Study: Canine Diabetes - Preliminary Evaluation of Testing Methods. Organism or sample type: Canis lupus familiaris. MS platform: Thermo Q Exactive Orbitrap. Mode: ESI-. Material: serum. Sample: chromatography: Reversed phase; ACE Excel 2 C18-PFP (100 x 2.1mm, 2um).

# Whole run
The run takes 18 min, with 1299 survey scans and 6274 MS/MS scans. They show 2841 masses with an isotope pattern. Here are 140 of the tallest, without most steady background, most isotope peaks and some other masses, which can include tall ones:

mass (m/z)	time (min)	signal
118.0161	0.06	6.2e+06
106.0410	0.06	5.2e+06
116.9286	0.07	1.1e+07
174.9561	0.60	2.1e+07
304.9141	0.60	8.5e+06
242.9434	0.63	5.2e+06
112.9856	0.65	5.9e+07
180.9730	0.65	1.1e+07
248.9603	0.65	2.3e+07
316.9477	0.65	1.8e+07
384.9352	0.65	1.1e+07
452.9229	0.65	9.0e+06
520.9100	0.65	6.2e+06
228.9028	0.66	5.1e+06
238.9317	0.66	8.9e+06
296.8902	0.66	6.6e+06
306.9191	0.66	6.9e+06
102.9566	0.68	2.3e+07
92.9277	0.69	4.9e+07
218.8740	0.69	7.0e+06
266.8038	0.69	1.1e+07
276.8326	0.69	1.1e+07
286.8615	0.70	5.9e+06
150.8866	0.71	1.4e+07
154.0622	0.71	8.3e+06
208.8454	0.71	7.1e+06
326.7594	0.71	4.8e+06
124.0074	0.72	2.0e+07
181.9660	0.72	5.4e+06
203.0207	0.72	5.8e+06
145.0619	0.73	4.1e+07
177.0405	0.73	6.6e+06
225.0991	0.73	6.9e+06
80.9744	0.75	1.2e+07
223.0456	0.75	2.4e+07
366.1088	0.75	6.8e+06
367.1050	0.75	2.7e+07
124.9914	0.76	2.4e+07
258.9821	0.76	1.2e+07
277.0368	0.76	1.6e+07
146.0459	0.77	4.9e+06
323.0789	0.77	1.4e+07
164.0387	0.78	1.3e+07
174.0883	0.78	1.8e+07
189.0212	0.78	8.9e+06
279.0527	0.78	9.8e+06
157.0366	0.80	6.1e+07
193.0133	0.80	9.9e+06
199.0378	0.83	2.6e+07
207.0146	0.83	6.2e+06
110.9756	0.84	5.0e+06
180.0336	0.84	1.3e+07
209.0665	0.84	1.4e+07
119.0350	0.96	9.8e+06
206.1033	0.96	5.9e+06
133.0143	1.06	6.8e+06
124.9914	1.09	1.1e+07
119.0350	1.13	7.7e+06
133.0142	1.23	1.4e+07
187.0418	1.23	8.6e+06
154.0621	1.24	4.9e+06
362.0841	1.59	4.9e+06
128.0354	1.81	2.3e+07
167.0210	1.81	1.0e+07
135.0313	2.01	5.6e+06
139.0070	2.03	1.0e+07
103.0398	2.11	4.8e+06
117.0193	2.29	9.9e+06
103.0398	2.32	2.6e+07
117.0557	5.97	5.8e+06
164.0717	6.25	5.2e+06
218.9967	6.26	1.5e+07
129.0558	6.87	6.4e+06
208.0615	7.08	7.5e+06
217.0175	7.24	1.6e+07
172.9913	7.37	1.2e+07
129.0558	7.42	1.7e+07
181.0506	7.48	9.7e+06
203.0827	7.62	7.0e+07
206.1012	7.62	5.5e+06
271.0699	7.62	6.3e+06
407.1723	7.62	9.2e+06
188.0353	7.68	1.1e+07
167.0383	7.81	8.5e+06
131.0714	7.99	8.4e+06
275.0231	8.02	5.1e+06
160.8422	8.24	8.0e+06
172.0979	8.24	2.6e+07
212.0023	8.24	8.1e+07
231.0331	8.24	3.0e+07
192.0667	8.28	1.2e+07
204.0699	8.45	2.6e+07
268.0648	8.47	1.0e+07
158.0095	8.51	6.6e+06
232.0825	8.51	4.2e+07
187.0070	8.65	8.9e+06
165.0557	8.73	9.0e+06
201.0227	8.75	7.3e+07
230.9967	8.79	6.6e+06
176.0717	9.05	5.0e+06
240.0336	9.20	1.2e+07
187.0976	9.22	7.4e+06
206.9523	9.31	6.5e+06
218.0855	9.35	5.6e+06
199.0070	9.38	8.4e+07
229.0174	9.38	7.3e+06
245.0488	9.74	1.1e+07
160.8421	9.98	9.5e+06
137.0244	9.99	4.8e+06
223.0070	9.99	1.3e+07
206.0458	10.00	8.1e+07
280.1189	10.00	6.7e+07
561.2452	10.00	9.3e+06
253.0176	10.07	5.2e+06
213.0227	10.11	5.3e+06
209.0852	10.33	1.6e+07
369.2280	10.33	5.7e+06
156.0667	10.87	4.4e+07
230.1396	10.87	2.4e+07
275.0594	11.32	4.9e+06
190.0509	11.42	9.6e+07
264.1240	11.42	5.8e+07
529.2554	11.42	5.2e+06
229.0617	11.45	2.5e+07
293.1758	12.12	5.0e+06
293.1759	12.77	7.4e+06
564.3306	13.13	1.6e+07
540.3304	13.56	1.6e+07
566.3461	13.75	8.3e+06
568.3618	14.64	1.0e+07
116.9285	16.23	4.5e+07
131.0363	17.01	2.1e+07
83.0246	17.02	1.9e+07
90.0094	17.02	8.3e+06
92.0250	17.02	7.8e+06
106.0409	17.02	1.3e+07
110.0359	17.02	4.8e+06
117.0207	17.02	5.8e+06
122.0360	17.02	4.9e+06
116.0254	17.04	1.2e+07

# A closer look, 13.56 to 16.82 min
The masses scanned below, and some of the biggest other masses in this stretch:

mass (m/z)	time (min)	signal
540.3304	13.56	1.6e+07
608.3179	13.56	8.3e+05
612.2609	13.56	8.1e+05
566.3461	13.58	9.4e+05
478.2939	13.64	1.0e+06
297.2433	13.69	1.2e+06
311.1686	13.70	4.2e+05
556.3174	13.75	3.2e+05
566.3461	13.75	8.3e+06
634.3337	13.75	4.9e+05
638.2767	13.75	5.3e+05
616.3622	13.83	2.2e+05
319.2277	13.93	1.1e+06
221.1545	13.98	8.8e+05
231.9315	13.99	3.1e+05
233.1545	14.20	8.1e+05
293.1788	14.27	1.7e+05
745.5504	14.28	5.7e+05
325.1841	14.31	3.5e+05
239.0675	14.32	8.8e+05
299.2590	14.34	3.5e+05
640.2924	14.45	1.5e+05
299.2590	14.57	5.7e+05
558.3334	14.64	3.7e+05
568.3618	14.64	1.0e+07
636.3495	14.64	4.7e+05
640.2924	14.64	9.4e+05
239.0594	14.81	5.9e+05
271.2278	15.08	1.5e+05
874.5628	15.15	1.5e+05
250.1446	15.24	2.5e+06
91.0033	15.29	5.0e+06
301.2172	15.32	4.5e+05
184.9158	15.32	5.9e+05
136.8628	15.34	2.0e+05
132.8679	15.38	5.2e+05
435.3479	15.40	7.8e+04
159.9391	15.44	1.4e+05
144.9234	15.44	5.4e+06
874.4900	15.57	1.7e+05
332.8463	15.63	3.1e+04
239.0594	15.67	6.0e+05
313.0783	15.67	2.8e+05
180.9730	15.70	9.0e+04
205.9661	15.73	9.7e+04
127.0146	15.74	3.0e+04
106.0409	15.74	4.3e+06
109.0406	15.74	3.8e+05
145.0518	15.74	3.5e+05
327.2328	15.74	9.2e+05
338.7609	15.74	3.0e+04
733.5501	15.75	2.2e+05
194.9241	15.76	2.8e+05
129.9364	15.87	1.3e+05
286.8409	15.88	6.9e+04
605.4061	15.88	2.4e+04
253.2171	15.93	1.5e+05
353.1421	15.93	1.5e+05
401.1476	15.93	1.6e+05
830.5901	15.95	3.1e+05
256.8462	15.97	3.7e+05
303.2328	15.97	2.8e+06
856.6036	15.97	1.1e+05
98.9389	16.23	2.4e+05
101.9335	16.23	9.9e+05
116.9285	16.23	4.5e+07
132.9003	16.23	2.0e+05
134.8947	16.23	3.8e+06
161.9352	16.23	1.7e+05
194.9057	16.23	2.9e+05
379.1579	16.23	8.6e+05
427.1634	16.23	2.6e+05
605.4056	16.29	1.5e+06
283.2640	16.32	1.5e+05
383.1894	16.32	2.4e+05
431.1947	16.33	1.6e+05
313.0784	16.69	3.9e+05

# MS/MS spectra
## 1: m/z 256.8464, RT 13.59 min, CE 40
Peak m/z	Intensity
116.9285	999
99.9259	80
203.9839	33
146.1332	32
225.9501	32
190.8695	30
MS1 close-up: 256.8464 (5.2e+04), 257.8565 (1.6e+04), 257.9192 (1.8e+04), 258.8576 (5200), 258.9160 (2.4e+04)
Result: Reads as inorganic or metal-containing ion.

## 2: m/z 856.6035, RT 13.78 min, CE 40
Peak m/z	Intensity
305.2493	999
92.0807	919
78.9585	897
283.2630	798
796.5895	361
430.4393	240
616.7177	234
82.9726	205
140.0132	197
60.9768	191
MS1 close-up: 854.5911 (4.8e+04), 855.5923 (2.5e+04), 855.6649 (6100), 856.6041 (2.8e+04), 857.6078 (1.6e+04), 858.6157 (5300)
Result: Fragments are those of a phosphatidylcholine. Mass fits PC 18:0_20:3, C46H86NO8P, as [M+HCOO]-.
Peak formulas, by exact mass: 78.9585 O3P-; 305.2493 C20H33O2-

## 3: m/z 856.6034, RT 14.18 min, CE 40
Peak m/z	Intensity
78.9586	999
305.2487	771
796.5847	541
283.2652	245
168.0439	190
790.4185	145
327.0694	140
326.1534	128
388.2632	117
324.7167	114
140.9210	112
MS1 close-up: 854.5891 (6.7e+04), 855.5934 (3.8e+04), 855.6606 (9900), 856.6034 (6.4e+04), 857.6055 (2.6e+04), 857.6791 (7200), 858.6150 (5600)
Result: PC 18:0_20:3, C46H86NO8P, [M+HCOO]-; phosphatidylcholine by its class-specific fragments.
Peak formulas, by exact mass: 78.9586 O3P-; 168.0439 C4H11NO4P-; 283.2652 C18H35O2-; 305.2487 C20H33O2-; 326.1534 C16H25NO4P-; 388.2632 C20H39NO4P-; 796.5847 C45H83NO8P-

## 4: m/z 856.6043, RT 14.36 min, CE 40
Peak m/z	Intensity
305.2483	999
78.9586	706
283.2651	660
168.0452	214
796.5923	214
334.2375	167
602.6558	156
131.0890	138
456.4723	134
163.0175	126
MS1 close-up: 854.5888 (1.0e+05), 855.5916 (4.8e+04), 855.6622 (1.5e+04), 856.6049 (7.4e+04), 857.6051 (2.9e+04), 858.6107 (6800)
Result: Ion C47H87NO10P-, likely [M+HCOO]- of C46H86NO8P; structure open. Class: Glycerophospholipids.
Peak formulas, by exact mass: 78.9586 O3P-; 163.0175 C5H8O4P-; 168.0452 C11H6NO-; 283.2651 C18H35O2-; 305.2483 C20H33O2-

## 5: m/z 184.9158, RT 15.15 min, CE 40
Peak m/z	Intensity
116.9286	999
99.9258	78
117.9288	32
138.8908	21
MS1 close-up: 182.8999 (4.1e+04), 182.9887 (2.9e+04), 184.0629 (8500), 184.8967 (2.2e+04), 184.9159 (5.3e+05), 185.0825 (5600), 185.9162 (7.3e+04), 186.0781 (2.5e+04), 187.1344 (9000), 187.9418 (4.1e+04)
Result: Reads as inorganic or metal-containing ion.

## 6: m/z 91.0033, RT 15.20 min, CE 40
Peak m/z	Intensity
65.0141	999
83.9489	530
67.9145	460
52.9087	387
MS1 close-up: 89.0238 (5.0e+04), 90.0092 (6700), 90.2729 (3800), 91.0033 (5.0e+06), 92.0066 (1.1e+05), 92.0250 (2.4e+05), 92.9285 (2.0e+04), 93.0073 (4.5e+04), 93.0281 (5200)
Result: Reads as inorganic or metal-containing ion.

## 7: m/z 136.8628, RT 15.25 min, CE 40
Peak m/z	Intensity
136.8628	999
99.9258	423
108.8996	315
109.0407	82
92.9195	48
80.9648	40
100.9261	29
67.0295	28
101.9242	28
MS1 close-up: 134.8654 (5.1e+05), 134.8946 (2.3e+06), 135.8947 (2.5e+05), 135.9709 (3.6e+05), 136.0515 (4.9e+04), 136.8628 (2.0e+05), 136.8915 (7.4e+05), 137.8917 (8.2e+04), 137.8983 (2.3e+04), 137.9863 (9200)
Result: Reads as inorganic or metal-containing ion. The spectrum may be mixed.

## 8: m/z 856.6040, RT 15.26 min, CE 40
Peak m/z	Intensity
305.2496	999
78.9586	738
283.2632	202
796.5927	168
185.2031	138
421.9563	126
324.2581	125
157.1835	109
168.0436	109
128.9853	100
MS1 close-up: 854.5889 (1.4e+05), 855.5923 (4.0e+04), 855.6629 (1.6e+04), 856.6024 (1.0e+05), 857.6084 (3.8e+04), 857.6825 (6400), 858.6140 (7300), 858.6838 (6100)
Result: Ion C47H87NO10P-, likely [M+HCOO]- of C46H86NO8P; structure open. Class: Glycerophospholipids.
Peak formulas, by exact mass: 78.9586 O3P-; 168.0436 C4H11NO4P-; 305.2496 C20H33O2-

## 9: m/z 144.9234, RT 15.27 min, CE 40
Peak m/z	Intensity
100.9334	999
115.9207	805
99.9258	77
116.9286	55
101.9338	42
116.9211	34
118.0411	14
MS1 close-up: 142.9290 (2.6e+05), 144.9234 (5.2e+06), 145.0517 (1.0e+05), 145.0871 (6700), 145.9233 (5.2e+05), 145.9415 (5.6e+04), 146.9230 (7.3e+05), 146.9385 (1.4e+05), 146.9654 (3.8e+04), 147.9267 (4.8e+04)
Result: Reads as inorganic or metal-containing ion.

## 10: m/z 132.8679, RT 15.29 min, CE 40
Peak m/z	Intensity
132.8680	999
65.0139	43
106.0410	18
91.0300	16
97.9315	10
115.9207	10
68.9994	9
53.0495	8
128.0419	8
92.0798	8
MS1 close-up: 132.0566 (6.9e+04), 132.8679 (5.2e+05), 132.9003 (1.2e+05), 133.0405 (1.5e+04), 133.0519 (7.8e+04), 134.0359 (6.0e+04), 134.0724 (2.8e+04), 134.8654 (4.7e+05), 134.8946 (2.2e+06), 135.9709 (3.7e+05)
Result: No confident match or formula.

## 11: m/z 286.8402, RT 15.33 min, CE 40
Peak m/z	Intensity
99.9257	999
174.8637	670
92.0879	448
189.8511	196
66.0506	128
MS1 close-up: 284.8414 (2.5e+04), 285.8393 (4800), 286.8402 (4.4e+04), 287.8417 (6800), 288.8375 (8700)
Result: Reads as inorganic or metal-containing ion.

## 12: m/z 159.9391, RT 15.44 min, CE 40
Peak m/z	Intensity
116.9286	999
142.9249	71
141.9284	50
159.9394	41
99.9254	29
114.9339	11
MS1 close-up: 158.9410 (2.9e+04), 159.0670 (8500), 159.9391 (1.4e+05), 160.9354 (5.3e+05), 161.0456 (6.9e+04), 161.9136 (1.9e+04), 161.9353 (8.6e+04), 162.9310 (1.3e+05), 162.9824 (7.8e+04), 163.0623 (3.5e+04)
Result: Reads as inorganic or metal-containing ion.

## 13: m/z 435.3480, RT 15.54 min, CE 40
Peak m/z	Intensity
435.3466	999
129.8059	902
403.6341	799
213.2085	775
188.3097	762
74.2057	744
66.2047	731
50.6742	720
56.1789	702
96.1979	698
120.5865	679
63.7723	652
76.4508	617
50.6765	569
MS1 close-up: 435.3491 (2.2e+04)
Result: Composition C27H47O4-; not identified further. This scan alone may not settle the call. Much of the strong signal is not assigned to this ion.

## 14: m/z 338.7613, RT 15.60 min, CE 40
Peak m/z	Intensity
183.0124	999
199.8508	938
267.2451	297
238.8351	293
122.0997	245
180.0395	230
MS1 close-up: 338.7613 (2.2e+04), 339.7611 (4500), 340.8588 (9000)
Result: Reads as inorganic or metal-containing ion.

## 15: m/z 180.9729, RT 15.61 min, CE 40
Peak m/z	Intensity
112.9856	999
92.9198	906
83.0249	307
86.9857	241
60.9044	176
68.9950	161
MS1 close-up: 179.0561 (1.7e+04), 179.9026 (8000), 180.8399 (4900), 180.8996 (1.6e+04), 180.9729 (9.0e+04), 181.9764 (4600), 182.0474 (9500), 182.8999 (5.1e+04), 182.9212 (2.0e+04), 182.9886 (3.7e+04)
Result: Reads as inorganic or metal-containing ion.

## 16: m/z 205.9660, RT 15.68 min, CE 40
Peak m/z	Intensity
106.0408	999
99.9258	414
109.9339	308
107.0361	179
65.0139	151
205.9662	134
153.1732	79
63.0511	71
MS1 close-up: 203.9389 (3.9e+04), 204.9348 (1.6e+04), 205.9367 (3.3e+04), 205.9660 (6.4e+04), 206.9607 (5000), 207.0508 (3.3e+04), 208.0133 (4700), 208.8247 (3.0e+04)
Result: No confident match or formula.

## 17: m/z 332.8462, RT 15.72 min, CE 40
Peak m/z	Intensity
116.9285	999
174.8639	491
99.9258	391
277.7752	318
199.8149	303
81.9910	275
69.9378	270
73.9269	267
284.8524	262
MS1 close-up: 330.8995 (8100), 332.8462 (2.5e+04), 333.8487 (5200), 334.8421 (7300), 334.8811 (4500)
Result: Reads as inorganic or metal-containing ion.

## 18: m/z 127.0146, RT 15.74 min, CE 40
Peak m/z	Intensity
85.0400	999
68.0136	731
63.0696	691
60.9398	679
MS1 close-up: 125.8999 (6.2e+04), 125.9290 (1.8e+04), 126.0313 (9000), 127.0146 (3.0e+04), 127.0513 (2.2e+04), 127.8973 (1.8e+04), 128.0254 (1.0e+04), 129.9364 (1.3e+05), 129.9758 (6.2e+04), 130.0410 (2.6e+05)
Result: Best ion formula, uncertain: C4H3N2O3-. This scan alone may not settle the call.

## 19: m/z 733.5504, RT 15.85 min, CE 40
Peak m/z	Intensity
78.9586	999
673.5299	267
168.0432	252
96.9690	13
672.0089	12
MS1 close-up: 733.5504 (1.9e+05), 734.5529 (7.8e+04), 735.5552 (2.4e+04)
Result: sphingomyelin; SM 33:1;O2; C38H77N2O6P; [M+HCOO]-. Only the total of carbons and double bonds is known.
Peak formulas, by exact mass: 78.9586 O3P-; 168.0432 C4H11NO4P-; 673.5299 C37H74N2O6P-

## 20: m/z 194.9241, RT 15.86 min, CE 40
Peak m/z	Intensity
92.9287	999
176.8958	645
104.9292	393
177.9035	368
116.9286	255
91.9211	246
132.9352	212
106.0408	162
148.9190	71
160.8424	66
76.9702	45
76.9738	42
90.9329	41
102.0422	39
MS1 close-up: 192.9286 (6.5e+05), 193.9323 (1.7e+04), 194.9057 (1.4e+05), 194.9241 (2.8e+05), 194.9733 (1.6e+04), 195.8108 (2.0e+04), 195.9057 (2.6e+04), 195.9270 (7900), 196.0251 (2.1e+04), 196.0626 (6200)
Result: Reads as inorganic or metal-containing ion.

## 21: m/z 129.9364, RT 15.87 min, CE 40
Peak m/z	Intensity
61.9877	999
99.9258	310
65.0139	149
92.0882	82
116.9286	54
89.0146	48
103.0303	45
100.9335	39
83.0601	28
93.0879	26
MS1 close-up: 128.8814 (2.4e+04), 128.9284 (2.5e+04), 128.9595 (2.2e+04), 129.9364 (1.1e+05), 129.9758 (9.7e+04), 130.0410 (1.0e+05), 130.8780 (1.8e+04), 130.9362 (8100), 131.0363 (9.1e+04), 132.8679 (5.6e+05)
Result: Reads as inorganic or metal-containing ion. The spectrum may be mixed.

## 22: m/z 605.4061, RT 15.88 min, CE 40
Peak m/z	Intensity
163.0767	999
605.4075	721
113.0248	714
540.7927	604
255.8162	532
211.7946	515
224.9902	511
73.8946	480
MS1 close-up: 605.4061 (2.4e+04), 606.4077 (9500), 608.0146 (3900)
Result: Best ion formula, uncertain: C35H57O8-. Much of the strong signal is not assigned to this ion.

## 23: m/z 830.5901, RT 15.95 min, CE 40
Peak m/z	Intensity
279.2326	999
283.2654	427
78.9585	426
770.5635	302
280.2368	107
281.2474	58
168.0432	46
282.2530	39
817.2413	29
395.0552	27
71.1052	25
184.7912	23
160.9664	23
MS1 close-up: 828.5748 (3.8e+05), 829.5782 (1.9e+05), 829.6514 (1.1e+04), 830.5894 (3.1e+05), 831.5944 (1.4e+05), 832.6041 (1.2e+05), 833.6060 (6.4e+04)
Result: Ion C45H85NO10P-, likely [M+HCOO]- of C44H84NO8P; structure open. Class: Glycerophospholipids.
Peak formulas, by exact mass: 78.9585 O3P-; 168.0432 C4H11NO4P-; 279.2326 C18H31O2-

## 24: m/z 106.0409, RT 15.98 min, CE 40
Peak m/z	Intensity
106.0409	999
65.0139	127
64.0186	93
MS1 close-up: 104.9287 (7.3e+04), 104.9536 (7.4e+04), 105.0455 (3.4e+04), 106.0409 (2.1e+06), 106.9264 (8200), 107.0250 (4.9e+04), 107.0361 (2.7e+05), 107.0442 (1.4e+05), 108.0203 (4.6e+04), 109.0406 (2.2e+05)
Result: Ion C5H4N3-, likely [M-H]- of C5H5N3; structure open.
Peak formulas, by exact mass: 64.0186 C4H2N-; 65.0139 C3HN2-; 106.0409 C5H4N3- (precursor)
Candidates for C5H5N3 [M-H]-, with the chance of each: 2-(1-aminoethylidene)propanedinitrile, CC(N)=C(C#N)C#N (0.06); CC(CC#N)=NC#N (in silico) (0.05); none of these (0.89)

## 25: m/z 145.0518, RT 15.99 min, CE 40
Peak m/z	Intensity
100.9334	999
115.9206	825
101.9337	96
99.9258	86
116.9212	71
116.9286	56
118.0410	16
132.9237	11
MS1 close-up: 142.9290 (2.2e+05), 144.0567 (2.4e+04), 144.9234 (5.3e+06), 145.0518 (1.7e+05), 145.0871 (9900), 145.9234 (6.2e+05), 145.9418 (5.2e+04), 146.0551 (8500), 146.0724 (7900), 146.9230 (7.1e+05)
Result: Reads as inorganic or metal-containing ion. The spectrum may be mixed.

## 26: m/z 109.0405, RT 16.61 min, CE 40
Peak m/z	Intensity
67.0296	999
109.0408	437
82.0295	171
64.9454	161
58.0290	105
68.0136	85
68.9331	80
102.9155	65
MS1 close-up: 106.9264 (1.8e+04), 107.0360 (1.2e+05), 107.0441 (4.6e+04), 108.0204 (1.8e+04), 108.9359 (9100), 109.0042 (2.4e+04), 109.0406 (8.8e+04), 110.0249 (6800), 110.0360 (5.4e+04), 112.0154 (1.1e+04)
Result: Ion C5H5N2O-, likely [M-H]- of C5H6N2O; structure open.
Peak formulas, by exact mass: 67.0296 C3H3N2-; 68.0136 C3H2NO-; 82.0295 C4H4NO-; 109.0408 C5H5N2O- (precursor)
Candidates for C5H6N2O [M-H]-, with the chance of each: N-[(Z)-2-cyanoethenyl]acetamide, CC(=O)NC=CC#N (0.32); N-(1-cyanoethenyl)acetamide, C=C(C#N)NC(C)=O (0.12); 1-Acetylimidazole, CC(=O)n1ccnc1 (0.04); none of these (0.52)

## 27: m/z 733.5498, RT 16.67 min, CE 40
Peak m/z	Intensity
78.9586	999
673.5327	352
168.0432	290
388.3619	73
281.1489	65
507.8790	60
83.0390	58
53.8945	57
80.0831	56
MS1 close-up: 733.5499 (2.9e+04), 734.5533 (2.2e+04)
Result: Level 3: SM 33:1;O2 | C38H77N2O6P | [M+HCOO]-.
Peak formulas, by exact mass: 78.9586 O3P-; 168.0432 C4H11NO4P-

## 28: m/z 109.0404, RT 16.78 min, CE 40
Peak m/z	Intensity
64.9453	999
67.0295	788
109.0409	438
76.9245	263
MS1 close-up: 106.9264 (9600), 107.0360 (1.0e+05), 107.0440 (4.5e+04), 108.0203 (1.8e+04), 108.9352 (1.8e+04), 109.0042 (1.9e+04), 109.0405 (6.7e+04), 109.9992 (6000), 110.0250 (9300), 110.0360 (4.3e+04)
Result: Composition C5H5N2O-; not identified further. This scan alone may not settle the call. Much of the strong signal is not assigned to this ion.

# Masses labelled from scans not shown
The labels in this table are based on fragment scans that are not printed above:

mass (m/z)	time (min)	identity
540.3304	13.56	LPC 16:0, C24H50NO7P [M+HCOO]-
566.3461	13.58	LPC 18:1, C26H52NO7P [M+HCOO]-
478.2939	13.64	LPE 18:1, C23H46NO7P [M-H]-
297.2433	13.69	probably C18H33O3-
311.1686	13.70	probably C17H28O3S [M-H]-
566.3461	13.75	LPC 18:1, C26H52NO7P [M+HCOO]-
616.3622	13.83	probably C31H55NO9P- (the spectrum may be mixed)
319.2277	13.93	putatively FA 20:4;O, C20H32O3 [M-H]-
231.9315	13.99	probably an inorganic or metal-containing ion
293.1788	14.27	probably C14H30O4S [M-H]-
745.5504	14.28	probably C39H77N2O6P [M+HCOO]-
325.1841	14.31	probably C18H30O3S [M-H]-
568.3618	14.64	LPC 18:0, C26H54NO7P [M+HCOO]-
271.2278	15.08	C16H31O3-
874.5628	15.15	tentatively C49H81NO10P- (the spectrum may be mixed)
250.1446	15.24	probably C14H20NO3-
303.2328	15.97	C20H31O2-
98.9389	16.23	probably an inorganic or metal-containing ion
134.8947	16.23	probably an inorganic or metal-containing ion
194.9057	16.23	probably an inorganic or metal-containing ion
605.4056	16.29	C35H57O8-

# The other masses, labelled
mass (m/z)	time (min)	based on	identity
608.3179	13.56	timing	probably [M+HCOO+HCOONa]- of the molecule that gives 540.3304 (LPC 16:0)
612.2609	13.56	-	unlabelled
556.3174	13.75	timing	probably [M+Cl]- of the molecule that gives 566.3461 (LPC 18:1)
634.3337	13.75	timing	probably [M+HCOO+HCOONa]- of the molecule that gives 566.3461 (LPC 18:1)
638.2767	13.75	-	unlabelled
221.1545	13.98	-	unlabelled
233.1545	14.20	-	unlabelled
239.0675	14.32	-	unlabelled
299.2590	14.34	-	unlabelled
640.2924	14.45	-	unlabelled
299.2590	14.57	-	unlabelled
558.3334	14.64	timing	probably [M+Cl]- of the molecule that gives 568.3618 (LPC 18:0)
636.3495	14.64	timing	probably [M+HCOO+HCOONa]- of the molecule that gives 568.3618 (LPC 18:0)
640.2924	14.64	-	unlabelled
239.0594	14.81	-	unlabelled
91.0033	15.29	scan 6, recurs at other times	probably an inorganic or metal-containing ion (perhaps background, or a peak's tail)
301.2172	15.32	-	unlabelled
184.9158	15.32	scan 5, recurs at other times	probably an inorganic or metal-containing ion (perhaps background, or a peak's tail)
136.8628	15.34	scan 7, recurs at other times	probably an inorganic or metal-containing ion (perhaps background, or a peak's tail)
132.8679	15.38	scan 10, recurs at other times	unlabelled (perhaps background, or a peak's tail)
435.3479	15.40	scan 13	probably C27H47O4- (the spectrum may be mixed)
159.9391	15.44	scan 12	probably an inorganic or metal-containing ion
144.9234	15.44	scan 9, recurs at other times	probably an inorganic or metal-containing ion (perhaps background, or a peak's tail)
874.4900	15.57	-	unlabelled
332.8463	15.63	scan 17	probably an inorganic or metal-containing ion
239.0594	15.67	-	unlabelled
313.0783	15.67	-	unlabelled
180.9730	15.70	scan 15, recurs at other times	probably an inorganic or metal-containing ion (perhaps background, or a peak's tail)
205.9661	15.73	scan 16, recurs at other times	unlabelled (perhaps background, or a peak's tail)
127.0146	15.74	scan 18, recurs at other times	tentatively C4H3N2O3- (perhaps background, or a peak's tail)
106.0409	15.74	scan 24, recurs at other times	probably C5H5N3 [M-H]- (perhaps background, or a peak's tail)
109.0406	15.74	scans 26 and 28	probably C5H6N2O [M-H]-
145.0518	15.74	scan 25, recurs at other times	probably an inorganic or metal-containing ion (perhaps background, or a peak's tail)
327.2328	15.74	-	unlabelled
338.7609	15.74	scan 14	probably an inorganic or metal-containing ion
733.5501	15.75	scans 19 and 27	SM 33:1;O2, C38H77N2O6P [M+HCOO]-
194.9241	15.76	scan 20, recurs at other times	probably an inorganic or metal-containing ion (perhaps background, or a peak's tail)
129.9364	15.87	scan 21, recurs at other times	probably an inorganic or metal-containing ion (perhaps background, or a peak's tail)
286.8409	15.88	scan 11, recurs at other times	probably an inorganic or metal-containing ion (perhaps background, or a peak's tail)
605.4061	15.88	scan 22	tentatively C35H57O8- (the spectrum may be mixed)
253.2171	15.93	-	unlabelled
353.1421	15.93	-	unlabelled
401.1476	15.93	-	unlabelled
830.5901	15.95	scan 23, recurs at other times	probably C44H84NO8P [M+HCOO]- (perhaps background, or a peak's tail)
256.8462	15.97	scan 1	probably an inorganic or metal-containing ion
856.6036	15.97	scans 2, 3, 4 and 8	PC 18:0_20:3, C46H86NO8P [M+HCOO]-
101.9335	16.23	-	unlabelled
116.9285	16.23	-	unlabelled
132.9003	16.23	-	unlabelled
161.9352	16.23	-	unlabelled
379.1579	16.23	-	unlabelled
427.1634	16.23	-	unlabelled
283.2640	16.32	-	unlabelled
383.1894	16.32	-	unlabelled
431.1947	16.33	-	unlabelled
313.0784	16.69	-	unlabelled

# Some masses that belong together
- At 13.56 min, 2 masses probably come from one molecule, LPC 16:0 (C24H50NO7P): 540.3304 [M+HCOO]- and 608.3179 [M+HCOO+HCOONa]-.
- At 13.75 min, 3 masses probably come from one molecule, LPC 18:1 (C26H52NO7P): 566.3461 [M+HCOO]-, 556.3174 [M+Cl]- and 634.3337 [M+HCOO+HCOONa]-.
- At 14.64 min, 3 masses probably come from one molecule, LPC 18:0 (C26H54NO7P): 568.3618 [M+HCOO]-, 558.3334 [M+Cl]- and 636.3495 [M+HCOO+HCOONa]-.